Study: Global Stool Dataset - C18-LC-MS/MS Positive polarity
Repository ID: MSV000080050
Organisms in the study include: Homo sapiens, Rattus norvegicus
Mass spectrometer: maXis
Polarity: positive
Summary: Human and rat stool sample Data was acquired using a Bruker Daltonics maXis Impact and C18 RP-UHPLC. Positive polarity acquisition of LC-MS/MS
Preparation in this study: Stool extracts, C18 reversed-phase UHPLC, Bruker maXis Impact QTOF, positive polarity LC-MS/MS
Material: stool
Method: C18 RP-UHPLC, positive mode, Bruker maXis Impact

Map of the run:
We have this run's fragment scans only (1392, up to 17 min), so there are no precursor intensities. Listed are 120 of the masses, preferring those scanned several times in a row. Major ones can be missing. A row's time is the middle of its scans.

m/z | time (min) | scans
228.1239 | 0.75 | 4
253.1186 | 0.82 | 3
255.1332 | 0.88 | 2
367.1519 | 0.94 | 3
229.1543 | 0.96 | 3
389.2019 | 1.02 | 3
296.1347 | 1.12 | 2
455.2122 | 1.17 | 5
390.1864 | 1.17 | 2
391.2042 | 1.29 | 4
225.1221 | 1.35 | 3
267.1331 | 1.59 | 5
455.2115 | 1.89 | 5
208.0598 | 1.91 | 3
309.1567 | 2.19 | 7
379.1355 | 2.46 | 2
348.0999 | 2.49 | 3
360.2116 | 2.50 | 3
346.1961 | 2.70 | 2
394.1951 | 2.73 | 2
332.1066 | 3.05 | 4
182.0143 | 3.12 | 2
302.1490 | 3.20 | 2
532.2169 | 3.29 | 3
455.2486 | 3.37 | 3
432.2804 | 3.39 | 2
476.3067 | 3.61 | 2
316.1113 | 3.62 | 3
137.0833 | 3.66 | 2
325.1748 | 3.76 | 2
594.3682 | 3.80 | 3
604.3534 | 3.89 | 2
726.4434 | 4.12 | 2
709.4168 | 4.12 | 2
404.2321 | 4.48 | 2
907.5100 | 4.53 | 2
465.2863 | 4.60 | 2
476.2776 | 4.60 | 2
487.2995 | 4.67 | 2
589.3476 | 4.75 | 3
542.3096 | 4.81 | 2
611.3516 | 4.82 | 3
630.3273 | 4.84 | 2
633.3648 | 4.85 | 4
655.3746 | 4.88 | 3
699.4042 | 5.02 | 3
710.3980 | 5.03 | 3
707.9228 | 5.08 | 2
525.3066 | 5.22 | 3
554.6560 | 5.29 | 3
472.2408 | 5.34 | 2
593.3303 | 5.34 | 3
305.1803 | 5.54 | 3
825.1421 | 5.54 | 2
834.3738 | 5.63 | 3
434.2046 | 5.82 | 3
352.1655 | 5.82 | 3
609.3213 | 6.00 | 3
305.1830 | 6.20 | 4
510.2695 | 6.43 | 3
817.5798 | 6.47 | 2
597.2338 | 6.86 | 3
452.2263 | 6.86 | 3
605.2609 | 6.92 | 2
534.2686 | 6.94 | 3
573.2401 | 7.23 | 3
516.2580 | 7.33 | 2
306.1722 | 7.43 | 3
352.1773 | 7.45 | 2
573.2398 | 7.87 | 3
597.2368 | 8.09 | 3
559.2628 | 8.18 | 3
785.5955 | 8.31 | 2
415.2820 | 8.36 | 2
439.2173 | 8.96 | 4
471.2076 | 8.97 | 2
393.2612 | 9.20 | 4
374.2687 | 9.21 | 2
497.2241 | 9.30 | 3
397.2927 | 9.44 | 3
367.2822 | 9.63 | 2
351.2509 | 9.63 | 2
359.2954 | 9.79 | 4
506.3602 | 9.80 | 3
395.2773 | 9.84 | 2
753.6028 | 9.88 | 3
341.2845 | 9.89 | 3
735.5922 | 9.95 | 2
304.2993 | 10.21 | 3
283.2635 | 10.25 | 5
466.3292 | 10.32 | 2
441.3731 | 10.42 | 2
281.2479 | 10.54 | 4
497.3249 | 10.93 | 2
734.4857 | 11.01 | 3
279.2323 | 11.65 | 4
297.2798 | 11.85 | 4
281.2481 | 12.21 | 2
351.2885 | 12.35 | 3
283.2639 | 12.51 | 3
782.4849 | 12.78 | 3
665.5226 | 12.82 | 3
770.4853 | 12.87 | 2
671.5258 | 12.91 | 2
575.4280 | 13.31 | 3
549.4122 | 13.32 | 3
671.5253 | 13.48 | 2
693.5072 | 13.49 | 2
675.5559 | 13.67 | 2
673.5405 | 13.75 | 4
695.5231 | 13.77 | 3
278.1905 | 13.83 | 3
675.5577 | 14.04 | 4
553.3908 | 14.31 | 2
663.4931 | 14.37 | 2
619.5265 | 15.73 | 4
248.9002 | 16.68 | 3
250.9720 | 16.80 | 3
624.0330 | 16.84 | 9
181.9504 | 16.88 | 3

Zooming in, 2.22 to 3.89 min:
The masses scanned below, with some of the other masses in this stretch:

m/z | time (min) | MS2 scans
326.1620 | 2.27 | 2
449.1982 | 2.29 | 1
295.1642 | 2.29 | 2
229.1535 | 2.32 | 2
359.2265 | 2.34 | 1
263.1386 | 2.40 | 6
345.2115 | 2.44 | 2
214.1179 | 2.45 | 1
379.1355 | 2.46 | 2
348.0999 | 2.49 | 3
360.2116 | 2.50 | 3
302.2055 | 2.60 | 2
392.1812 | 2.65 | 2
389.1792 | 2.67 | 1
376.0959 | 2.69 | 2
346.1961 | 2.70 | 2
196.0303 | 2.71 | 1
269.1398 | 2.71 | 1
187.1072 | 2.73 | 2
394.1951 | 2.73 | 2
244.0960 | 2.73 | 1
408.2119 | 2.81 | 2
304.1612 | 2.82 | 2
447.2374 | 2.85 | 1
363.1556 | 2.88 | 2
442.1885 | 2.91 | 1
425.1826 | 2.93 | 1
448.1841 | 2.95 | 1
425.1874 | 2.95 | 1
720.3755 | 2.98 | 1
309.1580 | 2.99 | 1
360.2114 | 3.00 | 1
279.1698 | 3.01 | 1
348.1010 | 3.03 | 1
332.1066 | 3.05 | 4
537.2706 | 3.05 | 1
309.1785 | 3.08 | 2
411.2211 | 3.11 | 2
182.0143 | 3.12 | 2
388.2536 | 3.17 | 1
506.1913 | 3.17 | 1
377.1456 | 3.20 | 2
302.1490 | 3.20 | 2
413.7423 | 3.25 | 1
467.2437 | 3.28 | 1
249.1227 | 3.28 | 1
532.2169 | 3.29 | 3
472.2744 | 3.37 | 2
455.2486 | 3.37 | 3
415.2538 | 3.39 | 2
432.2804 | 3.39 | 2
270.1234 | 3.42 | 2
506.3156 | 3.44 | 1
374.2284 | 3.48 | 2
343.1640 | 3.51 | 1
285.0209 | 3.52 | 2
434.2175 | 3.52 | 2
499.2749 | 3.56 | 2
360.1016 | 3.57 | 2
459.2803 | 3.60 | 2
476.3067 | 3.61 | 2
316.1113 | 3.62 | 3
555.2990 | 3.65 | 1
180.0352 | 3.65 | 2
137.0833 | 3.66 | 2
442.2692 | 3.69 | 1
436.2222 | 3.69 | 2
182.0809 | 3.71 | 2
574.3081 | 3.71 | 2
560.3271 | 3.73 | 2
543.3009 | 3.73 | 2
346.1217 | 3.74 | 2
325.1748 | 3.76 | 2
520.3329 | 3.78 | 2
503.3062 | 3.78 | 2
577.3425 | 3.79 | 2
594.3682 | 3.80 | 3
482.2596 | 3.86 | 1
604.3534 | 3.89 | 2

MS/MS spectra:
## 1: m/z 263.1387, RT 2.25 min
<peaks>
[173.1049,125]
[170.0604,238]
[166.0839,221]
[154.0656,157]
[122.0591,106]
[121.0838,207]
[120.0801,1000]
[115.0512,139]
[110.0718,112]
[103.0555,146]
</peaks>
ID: Best ion formula, uncertain: C14H19N2O3+. Likely class: Carboxylic acids and derivatives.
Fragment ions:
  170.0604 C11H8NO+
  154.0656 C11H8N+
  122.0591 C7H8NO+
  120.0801 C8H10N+

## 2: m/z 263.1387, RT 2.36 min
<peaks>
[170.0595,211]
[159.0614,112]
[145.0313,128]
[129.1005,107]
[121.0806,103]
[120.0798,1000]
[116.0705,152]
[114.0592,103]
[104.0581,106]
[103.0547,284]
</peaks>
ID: C14H19N2O3+; most likely C14H18N2O3 as [M+H]+. No structure assigned. Likely class: Carboxylic acids and derivatives.
Fragment ions:
  170.0595 C11H8NO+
  120.0798 C8H10N+
  116.0705 C5H10NO2+
  103.0547 C8H7+

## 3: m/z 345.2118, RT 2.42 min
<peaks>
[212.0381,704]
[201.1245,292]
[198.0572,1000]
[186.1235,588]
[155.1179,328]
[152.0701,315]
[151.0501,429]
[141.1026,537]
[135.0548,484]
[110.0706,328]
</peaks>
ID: C15H29N4O5+; most likely C15H28N4O5 as [M+H]+. No structure assigned. This scan alone may not settle the call.
Possible structures for C15H28N4O5 [M+H]+ (probability):
  Asn-Val-Leu, CC(C)CC(NC(=O)C(NC(=O)C(N)CC(N)=O)C(C)C)C(=O)O: 0.15
  Asn-Val-Ile, CCC(C)C(NC(=O)C(NC(=O)C(N)CC(N)=O)C(C)C)C(=O)O: 0.04
  none of these: 0.81
Fragment ions:
  201.1245 C12H15N3+•
  186.1235 C8H16N3O2+
  155.1179 C8H15N2O+
  152.0701 C8H10NO2+
  151.0501 C7H7N2O2+
  141.1026 C7H13N2O+
  135.0548 C7H7N2O+
  110.0706 C5H8N3+

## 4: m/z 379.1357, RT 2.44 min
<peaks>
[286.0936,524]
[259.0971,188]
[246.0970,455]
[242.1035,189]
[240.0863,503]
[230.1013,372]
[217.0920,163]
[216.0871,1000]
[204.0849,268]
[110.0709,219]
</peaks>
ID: C15H19N6O6+; most likely C15H18N6O6 as [M+H]+. No structure assigned. This scan alone may not settle the call.
Possible structures for C15H18N6O6 [M+H]+ (probability):
  COC(=O)NC(C(=O)O)C(O)Cc1c(C)nc2n(C)c3nc[nH]c3c(=O)n12 (in silico): 0.18
  none of these: 0.82
Fragment ions:
  286.0936 C13H12N5O3+ loss of C2H7NO3
  230.1013 C10H16NO5+
  110.0709 C5H8N3+

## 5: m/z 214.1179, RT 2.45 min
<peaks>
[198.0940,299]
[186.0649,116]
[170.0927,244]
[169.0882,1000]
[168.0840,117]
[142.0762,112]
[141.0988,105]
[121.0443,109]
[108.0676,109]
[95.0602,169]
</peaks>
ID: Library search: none. Formula: undetermined. Fragments with one fitting formula: 95.0602 C5H7N2+.

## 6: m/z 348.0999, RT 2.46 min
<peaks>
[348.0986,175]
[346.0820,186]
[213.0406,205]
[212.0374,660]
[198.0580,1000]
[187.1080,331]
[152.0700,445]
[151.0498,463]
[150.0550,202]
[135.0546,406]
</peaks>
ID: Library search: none. Formula: undetermined.

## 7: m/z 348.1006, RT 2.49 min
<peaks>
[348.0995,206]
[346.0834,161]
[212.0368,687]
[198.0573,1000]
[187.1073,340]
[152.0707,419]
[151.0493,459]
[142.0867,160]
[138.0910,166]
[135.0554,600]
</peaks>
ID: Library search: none. Candidate ion formulas, none certain: C16H18N3O4S+ 0.64. The first would be C16H17N3O4S as [M+H]+. Assuming C16H18N3O4S+: peaks explained: 212.0368 C9H10NO3S+, 198.0573 C9H12NO2S+, 152.0707 C8H10NO2+, 151.0493 C7H7N2O2+, 142.0867 C7H12NO2+, 138.0910 C8H12NO+, 135.0554 C7H7N2O+.

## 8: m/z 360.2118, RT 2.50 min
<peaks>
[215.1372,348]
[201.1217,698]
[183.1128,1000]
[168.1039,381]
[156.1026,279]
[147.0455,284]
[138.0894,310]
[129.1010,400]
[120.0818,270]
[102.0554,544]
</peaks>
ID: Best ion formula, uncertain: C16H30N3O6+. This scan alone may not settle the call.

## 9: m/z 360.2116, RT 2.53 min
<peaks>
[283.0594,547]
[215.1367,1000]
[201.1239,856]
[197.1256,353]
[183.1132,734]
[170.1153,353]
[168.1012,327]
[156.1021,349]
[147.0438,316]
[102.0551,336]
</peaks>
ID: Best ion formula, uncertain: C16H30N3O6+. This scan alone may not settle the call.

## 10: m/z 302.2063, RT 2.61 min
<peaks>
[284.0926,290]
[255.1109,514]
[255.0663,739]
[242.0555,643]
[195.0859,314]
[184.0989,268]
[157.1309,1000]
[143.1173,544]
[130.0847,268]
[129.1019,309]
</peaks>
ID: Best ion formula, uncertain: C14H28N3O4+. This scan alone may not settle the call. Much of the strong signal is not assigned to this ion.

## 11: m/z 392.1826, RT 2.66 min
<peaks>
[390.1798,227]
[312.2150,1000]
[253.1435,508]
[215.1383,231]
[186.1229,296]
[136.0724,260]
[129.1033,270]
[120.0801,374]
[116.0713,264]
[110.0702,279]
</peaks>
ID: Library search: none. Formula: undetermined. Losses from the precursor: HPO3 to 312.2150. Fragments with one fitting formula: 120.0801 C8H10N+, 116.0713 C5H10NO2+. Commonly read as 120.0801 (phenylalanine immonium), though other structures fit.

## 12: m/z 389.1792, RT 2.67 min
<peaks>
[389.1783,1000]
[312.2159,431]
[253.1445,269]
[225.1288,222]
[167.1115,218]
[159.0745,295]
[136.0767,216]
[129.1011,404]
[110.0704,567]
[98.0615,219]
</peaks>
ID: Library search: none. Formula: undetermined. Fragments with one fitting formula: 110.0704 C5H8N3+. Commonly read as 110.0704 (histidine immonium), though other structures fit.

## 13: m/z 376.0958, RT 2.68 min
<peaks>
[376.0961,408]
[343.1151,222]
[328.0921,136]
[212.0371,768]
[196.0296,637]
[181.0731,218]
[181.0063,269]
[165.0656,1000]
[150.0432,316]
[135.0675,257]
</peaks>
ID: C17H18N3O5S+; most likely C17H17N3O5S as [M+H]+. No structure assigned. Likely class: Benzimidazoles.
Fragment ions:
  376.0961 C17H18N3O5S+ precursor
  343.1151 C17H17N3O5+•
  328.0921 C16H14N3O5+ loss of CH4S
  212.0371 C9H10NO3S+
  181.0731 C9H11NO3+•
  181.0063 C7H5N2O2S+
  165.0656 C8H9N2O2+
  150.0432 C7H6N2O2+•
  135.0675 C8H9NO+•

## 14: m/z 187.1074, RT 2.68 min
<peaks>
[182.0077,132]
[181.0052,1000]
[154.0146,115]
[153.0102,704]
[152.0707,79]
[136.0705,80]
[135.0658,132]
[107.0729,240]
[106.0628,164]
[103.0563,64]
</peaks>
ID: Best ion formula, uncertain: C8H15N2O3+. Much of the strong signal is not assigned to this ion.

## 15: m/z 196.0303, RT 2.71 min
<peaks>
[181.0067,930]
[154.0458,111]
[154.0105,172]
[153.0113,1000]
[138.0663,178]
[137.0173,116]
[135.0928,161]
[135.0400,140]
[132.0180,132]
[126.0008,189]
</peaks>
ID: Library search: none. Formula: undetermined.

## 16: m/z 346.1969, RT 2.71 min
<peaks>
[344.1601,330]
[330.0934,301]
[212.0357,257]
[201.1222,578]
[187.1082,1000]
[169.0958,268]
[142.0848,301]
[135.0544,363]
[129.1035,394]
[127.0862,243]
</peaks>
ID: Best ion formula, uncertain: C15H28N3O6+. This scan alone may not settle the call.

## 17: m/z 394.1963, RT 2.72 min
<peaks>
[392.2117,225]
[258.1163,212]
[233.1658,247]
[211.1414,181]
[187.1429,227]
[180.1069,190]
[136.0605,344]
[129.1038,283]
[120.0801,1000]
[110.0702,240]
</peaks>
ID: C19H28N3O6+; most likely C19H27N3O6 as [M+H]+. No structure assigned. This scan alone may not settle the call.
Possible structures for C19H27N3O6 [M+H]+ (probability):
  Leu-Phe-Asp, CC(C)CC(N)C(=O)NC(Cc1ccccc1)C(=O)NC(CC(=O)O)C(=O)O: 0.06
  Phe-Leu-Asp, CC(C)CC(NC(=O)C(N)Cc1ccccc1)C(=O)NC(CC(=O)O)C(=O)O: 0.04
  Phe-Glu-Val, CC(C)C(NC(=O)C(CCC(=O)O)NC(=O)C(N)Cc1ccccc1)C(=O)O: 0.03
  Phe-Ile-Asp, CCC(C)C(NC(=O)C(N)Cc1ccccc1)C(=O)NC(CC(=O)O)C(=O)O: 0.03
  none of these: 0.84
Fragment ions:
  258.1163 C18H14N2+•
  233.1658 C14H21N2O+
  187.1429 C9H19N2O2+
  136.0605 C4H10NO4+
  120.0801 C8H10N+
  110.0702 C5H8N3+

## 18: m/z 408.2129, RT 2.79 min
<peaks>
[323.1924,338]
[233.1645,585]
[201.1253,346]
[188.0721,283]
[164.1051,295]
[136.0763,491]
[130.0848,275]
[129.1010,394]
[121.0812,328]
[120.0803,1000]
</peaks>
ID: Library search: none. Formula: undetermined. Fragments with one fitting formula: 136.0763 C8H10NO+, 120.0803 C8H10N+. Commonly read as 136.0763 (tyrosine immonium), 120.0803 (phenylalanine immonium), though other structures fit.

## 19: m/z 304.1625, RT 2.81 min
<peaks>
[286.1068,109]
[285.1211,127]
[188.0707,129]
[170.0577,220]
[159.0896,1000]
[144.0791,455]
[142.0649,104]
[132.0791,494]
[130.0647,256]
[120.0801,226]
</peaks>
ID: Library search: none. Formula: undetermined. Fragments with one fitting formula: 120.0801 C8H10N+. Commonly read as 120.0801 (phenylalanine immonium), though other structures fit.

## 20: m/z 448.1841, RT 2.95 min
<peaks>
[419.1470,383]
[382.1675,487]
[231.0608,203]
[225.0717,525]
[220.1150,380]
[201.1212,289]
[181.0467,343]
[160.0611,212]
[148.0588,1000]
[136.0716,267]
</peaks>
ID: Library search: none. Formula: undetermined.

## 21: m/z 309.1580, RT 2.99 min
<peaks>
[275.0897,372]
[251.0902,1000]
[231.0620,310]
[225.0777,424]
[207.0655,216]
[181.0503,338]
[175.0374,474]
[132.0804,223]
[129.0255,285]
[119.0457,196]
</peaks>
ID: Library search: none. Formula: undetermined. Fragments with one fitting formula: 132.0804 C9H10N+.

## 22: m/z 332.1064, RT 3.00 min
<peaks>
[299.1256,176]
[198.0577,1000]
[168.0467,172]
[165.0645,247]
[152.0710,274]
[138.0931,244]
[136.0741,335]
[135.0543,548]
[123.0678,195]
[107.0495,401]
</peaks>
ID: C16H18N3O3S+; most likely C16H17N3O3S as [M+H]+. No structure assigned. Likely class: Benzimidazoles. This scan alone may not settle the call.
Fragment ions:
  299.1256 C16H17N3O3+•
  198.0577 C9H12NO2S+
  168.0467 C8H10NOS+
  152.0710 C8H10NO2+
  135.0543 C7H7N2O+
  123.0678 C7H9NO+•
  107.0495 C7H7O+

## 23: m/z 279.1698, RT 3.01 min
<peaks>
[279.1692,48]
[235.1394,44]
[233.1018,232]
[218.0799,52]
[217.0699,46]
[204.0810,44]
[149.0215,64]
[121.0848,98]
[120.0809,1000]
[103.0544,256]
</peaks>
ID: C15H23N2O3+; most likely C15H22N2O3 as [M+H]+. No structure assigned. Likely class: Carboxylic acids and derivatives.
Fragment ions:
  279.1692 C15H23N2O3+ precursor
  120.0809 C8H10N+
  103.0544 C8H7+

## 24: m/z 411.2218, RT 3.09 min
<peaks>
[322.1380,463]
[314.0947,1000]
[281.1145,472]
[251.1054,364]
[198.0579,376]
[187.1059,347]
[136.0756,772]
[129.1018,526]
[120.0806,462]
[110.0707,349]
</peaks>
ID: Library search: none. Formula: undetermined. Fragments with one fitting formula: 120.0806 C8H10N+, 110.0707 C5H8N3+. Commonly read as 120.0806 (phenylalanine immonium), 110.0707 (histidine immonium), though other structures fit.

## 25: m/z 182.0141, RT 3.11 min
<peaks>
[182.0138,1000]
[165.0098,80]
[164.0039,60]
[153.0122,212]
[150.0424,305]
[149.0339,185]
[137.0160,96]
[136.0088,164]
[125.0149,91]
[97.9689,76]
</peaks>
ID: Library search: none. Formula: undetermined. Losses from the precursor: H2O to 164.0039, CH2O2 to 136.0088.

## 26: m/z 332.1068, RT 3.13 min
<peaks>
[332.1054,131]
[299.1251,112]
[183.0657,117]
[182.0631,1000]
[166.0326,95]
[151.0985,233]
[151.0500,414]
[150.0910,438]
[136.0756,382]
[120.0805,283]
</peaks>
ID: C16H18N3O3S+; most likely C16H17N3O3S as [M+H]+. No structure assigned. Likely class: Benzimidazoles.
Fragment ions:
  332.1054 C16H18N3O3S+ precursor
  299.1251 C16H17N3O3+•
  182.0631 C9H12NOS+
  166.0326 C8H8NOS+
  151.0985 C9H13NO+•
  151.0500 C7H7N2O2+
  150.0910 C9H12NO+
  136.0756 C8H10NO+
  120.0805 C8H10N+

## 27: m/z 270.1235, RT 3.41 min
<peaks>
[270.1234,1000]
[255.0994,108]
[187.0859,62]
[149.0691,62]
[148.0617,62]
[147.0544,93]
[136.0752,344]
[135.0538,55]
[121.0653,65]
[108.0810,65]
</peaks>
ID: C15H16N3O2+; most likely C15H15N3O2 as [M+H]+. No structure assigned. Likely class: Benzimidazoles.
Possible structures for C15H15N3O2 [M+H]+ (probability):
  Cc1c[nH]c(Cc2nc3ccc(O)cc3[nH]2)c(C)c1=O (in silico): 0.19
  none of these: 0.81
Fragment ions:
  270.1234 C15H16N3O2+ precursor
  255.0994 C14H13N3O2+•
  187.0859 C11H11N2O+ loss of C4H5NO
  147.0544 C8H7N2O+
  136.0752 C8H10NO+
  121.0653 C8H9O+
  108.0810 C7H10N+

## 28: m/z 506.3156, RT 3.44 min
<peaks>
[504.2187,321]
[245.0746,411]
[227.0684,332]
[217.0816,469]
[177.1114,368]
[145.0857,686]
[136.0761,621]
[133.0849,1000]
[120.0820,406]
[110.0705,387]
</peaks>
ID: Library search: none. Formula: undetermined. Fragments with one fitting formula: 136.0761 C8H10NO+, 110.0705 C5H8N3+. Commonly read as 136.0761 (tyrosine immonium), 110.0705 (histidine immonium), though other structures fit.

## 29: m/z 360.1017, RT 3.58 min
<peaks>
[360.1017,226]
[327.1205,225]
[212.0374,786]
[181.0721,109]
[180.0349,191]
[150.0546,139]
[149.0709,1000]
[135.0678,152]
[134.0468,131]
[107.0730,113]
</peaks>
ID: [M+H]+, C17H17N3O4S, COc1ccc2nc(SCc3ncc(C(=O)O)c(OC)c3C)[nH]c2c1, Omeprazole sulfide 5-carboxylic acid [level 2].
Fragment ions:
  360.1017 C17H18N3O4S+ precursor
  327.1205 C17H17N3O4+•
  212.0374 C9H10NO3S+ (*SCc1ncc(C(=O)O)c(OC)c1C)
  181.0721 C9H11NO3+•
  180.0349 C8H8N2OS+•
  150.0546 C8H8NO2+
  149.0709 C8H9N2O+ (*c1nc2ccc(OC)cc2[nH]1)
  135.0678 C8H9NO+•
  134.0468 C7H6N2O+•
  107.0730 C7H9N+•

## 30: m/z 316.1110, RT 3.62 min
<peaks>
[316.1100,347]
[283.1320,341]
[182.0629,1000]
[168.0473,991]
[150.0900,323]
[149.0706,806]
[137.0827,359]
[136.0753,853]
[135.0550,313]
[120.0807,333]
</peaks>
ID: C16H18N3O2S+; most likely C16H17N3O2S as [M+H]+. No structure assigned. Likely class: Benzimidazoles.
Possible structures for C16H17N3O2S [M+H]+ (probability):
  5-O-Desmethyl Omeprazole Sulfide, COc1c(C)cnc(CSc2nc3ccc(O)cc3[nH]2)c1C: 0.48
  Omeprazole 4-desmethylthioether, COc1ccc2nc(SCc3[nH]cc(C)c(=O)c3C)[nH]c2c1: 0.08
  none of these: 0.44
Fragment ions:
  316.1100 C16H18N3O2S+ precursor
  283.1320 C16H17N3O2+•
  182.0629 C9H12NOS+
  168.0473 C8H10NOS+
  149.0706 C8H9N2O+
  137.0827 C8H11NO+•
  136.0753 C8H10NO+
  135.0550 C7H7N2O+
  120.0807 C8H10N+

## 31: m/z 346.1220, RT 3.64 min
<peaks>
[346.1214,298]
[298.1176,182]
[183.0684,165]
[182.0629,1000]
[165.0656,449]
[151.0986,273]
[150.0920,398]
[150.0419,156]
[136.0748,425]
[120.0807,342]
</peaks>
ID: C17H20N3O3S+; most likely C17H19N3O3S as [M+H]+. No structure assigned.
Possible structures for C17H19N3O3S [M+H]+ (probability):
  COc1cc2[nH]c(SCc3ncc(C)c(OC)c3C)nc2cc1O (in silico): 0.08
  COc1ccc2c(c1)N=C(SCc1ncc(C)c(OC)c1C)[NH+]2[O-]: 0.06
  COc1ccc2nc(SCc3ncc(C)c(OC)c3C)[nH]c2c1O (in silico): 0.03
  none of these: 0.83
Fragment ions:
  346.1214 C17H20N3O3S+ precursor
  298.1176 C16H16N3O3+ loss of CH4S
  182.0629 C9H12NOS+
  165.0656 C8H9N2O2+
  151.0986 C9H13NO+•
  150.0920 C9H12NO+
  150.0419 C7H6N2O2+•
  136.0748 C8H10NO+
  120.0807 C8H10N+

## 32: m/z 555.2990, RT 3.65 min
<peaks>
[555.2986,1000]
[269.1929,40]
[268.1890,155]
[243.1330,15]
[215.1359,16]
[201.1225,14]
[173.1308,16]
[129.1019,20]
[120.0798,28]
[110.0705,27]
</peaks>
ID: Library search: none. Formula: undetermined. Fragments with one fitting formula: 110.0705 C5H8N3+. Commonly read as 110.0705 (histidine immonium), though other structures fit.

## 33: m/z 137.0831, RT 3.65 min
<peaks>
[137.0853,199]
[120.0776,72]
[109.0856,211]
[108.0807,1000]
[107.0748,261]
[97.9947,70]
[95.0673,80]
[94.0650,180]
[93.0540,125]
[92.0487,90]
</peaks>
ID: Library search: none. Formula: undetermined. Fragments with one fitting formula: 108.0807 C7H10N+, 94.0650 C6H8N+, 92.0487 C6H6N+.

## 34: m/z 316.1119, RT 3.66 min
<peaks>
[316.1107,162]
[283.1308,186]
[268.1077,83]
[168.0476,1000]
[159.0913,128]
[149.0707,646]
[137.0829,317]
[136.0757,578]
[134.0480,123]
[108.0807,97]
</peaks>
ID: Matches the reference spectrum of Omeprazole 4-desmethylthioether. Formula C16H17N3O2S, ion [M+H]+, structure COc1ccc2[nH]c(SCc3[nH]cc(C)c(=O)c3C)nc2c1.
Fragment ions:
  316.1107 C16H18N3O2S+ precursor
  283.1308 C16H17N3O2+•
  268.1077 C15H14N3O2+ loss of CH4S
  168.0476 C8H10NOS+ (*SCc1[nH]cc(C)c(=O)c1C)
  149.0707 C8H9N2O+ (*c1nc2cc(OC)ccc2[nH]1)
  137.0829 C8H11NO+•
  136.0757 C8H10NO+ (*Cc1[nH]cc(C)c(=O)c1C)
  134.0480 C7H6N2O+•
  108.0807 C7H10N+

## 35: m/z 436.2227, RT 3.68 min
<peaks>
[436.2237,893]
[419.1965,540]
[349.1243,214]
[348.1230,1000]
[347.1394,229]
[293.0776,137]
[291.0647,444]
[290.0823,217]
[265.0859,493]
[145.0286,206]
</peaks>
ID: C25H30N3O4+; most likely C25H29N3O4 as [M+H]+. No structure assigned.
Possible structures for C25H29N3O4 [M+H]+ (probability):
  Cadabicine, O=C1C=Cc2ccc(O)c(c2)Oc2ccc(cc2)C=CC(=O)NCCCNCCCCN1: 0.28
  O=C1C=Cc2ccc(cc2)Oc2cc(ccc2O)C=CC(=O)NCCCNCCCCN1 (in silico): 0.08
  none of these: 0.64
Fragment ions:
  436.2237 C25H30N3O4+ precursor
  419.1965 C25H27N2O4+ loss of NH3
  348.1230 C21H18NO4+ loss of C4H12N2
  347.1394 C21H19N2O3+ loss of C4H11NO
  293.0776 C16H11N3O3+•
  291.0647 C18H11O4+
  290.0823 C18H12NO3+
  265.0859 C17H13O3+
  145.0286 C9H5O2+

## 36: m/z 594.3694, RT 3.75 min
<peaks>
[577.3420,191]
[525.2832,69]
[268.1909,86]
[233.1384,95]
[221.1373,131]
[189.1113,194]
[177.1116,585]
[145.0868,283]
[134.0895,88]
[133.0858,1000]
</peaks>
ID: C25H56NO14+; most likely C25H52O14 as [M+NH4]+. No structure assigned.
Possible structures for C25H52O14 [M+NH4]+ (probability):
  OCCOCCOCCOCCOCCOCCOCC(O)COCCOCCOCCOCCOCCO (in silico): 0.13
  COC(O)COCCOCCOCCOCCOCCOCCOCCOCCOCCOCCOCCO: 0.07
  none of these: 0.80
Fragment ions:
  577.3420 C25H53O14+ loss of NH3
  268.1909 C15H26NO3+
  233.1384 C11H21O5+
  221.1373 C10H21O5+
  189.1113 C9H17O4+
  177.1116 C8H17O4+
  145.0868 C7H13O3+
  133.0858 C6H13O3+

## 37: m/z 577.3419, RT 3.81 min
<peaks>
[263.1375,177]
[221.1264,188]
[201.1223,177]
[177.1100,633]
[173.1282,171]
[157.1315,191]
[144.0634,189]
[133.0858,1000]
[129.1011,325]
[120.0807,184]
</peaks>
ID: Elutes with scan 36, and the two masses fit one molecule, C25H52O14, as [M+NH4]+ there and [M+H]+ here. Going by this scan only: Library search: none. Formula: undetermined. Fragments with one fitting formula: 120.0807 C8H10N+. Commonly read as 120.0807 (phenylalanine immonium), though other structures fit.

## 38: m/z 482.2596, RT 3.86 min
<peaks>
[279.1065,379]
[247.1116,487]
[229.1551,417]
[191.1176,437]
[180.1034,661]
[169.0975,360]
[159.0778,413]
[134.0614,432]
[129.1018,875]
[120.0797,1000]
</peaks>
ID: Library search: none. Formula: undetermined.

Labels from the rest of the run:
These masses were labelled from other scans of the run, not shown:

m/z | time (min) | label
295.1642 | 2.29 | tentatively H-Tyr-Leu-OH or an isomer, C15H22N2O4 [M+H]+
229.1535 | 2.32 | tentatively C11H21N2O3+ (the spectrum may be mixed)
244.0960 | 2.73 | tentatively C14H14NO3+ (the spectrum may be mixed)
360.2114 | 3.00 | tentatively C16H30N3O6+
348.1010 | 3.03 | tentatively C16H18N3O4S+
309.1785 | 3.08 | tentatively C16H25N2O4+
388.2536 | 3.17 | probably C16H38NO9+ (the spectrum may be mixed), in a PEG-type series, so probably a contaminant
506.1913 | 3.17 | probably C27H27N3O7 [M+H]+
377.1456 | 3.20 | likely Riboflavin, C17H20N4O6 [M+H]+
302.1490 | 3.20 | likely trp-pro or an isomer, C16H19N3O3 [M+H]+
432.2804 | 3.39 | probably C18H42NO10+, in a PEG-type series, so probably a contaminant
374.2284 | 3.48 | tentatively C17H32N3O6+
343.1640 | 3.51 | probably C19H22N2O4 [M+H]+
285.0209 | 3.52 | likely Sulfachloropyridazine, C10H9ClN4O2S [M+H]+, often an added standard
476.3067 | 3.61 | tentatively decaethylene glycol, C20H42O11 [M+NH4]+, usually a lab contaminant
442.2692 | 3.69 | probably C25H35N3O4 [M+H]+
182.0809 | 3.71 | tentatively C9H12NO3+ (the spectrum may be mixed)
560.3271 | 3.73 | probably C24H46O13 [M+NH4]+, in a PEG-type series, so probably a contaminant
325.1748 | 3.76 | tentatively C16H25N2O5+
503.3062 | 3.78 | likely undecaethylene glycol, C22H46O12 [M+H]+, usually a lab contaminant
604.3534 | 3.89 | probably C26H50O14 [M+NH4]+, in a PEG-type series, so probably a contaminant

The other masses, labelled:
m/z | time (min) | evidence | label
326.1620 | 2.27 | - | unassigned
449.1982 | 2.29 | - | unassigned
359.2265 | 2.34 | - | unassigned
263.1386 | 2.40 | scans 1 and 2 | probably C14H18N2O3 [M+H]+
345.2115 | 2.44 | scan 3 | probably C15H28N4O5 [M+H]+
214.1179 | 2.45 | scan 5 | unassigned
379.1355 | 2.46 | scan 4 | probably C15H18N6O6 [M+H]+
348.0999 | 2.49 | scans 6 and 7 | unassigned
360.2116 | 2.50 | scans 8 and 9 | tentatively C16H30N3O6+
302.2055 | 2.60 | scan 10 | tentatively C14H28N3O4+ (the spectrum may be mixed)
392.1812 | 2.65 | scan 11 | unassigned
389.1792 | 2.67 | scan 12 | unassigned
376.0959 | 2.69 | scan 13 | probably C17H17N3O5S [M+H]+
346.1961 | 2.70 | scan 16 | tentatively C15H28N3O6+
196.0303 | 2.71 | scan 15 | unassigned
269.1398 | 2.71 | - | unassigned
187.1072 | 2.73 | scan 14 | tentatively C8H15N2O3+ (the spectrum may be mixed)
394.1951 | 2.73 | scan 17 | probably C19H27N3O6 [M+H]+
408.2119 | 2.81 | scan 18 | unassigned
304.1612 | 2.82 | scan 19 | unassigned
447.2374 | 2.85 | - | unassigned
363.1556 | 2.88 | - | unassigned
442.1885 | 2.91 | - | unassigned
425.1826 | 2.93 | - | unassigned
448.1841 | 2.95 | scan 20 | unassigned
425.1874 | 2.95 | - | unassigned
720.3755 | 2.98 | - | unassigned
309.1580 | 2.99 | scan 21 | unassigned
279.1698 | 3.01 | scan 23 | probably C15H22N2O3 [M+H]+
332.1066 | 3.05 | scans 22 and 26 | probably C16H17N3O3S [M+H]+
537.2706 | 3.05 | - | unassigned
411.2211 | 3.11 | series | probably an ethoxylated polymer, one of a series 44.026 Da apart in neutral mass
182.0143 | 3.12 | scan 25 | unassigned
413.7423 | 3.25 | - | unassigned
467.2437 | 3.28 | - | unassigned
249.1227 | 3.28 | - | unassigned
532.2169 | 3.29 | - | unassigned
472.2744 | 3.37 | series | probably an ethoxylated polymer, one of a series 44.026 Da apart in neutral mass
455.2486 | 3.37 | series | probably an ethoxylated polymer, one of a series 44.026 Da apart in neutral mass
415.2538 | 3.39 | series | probably an ethoxylated polymer, one of a series 44.026 Da apart in neutral mass
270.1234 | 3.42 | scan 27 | probably C15H15N3O2 [M+H]+
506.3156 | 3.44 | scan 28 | unassigned
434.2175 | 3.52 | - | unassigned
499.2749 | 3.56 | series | probably an ethoxylated polymer, one of a series 44.026 Da apart in neutral mass
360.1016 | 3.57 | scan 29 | putatively Omeprazole sulfide 5-carboxylic acid, C17H17N3O4S [M+H]+
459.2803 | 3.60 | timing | probably [M+H]+ of the molecule that gives 476.3067 (tentatively decaethylene glycol), usually a lab contaminant
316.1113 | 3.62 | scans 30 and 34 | putatively Omeprazole 4-desmethylthioether, C16H17N3O2S [M+H]+
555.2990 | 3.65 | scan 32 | unassigned
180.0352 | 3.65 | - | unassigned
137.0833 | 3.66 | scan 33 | unassigned
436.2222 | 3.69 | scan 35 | probably C25H29N3O4 [M+H]+
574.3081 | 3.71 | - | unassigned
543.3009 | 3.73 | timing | probably [M+H]+ of the molecule that gives 560.3271 (C24H46O13), in a PEG-type series, so probably a contaminant
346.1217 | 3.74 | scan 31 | probably C17H19N3O3S [M+H]+
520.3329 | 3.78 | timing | probably [M+NH4]+ of the molecule that gives 503.3062 (likely undecaethylene glycol), usually a lab contaminant
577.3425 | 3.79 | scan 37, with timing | probably [M+H]+ of the molecule that gives 594.3682 (C25H52O14)
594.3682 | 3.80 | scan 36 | probably C25H52O14 [M+NH4]+
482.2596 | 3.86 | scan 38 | unassigned

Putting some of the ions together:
- At 3.61 min, 2 masses probably come from one molecule, tentatively decaethylene glycol (C20H42O11), usually a lab contaminant: 476.3067 [M+NH4]+ and 459.2803 [M+H]+.
- At 3.73 min, 2 masses probably come from one molecule, C24H46O13, in a PEG-type series, so probably a contaminant: 560.3271 [M+NH4]+ and 543.3009 [M+H]+.
- At 3.78 min, 2 masses probably come from one molecule, likely undecaethylene glycol (C22H46O12), usually a lab contaminant: 503.3062 [M+H]+ and 520.3329 [M+NH4]+.
- At 3.80 min, 2 masses probably come from one molecule, C25H52O14: 594.3682 [M+NH4]+ and 577.3425 [M+H]+.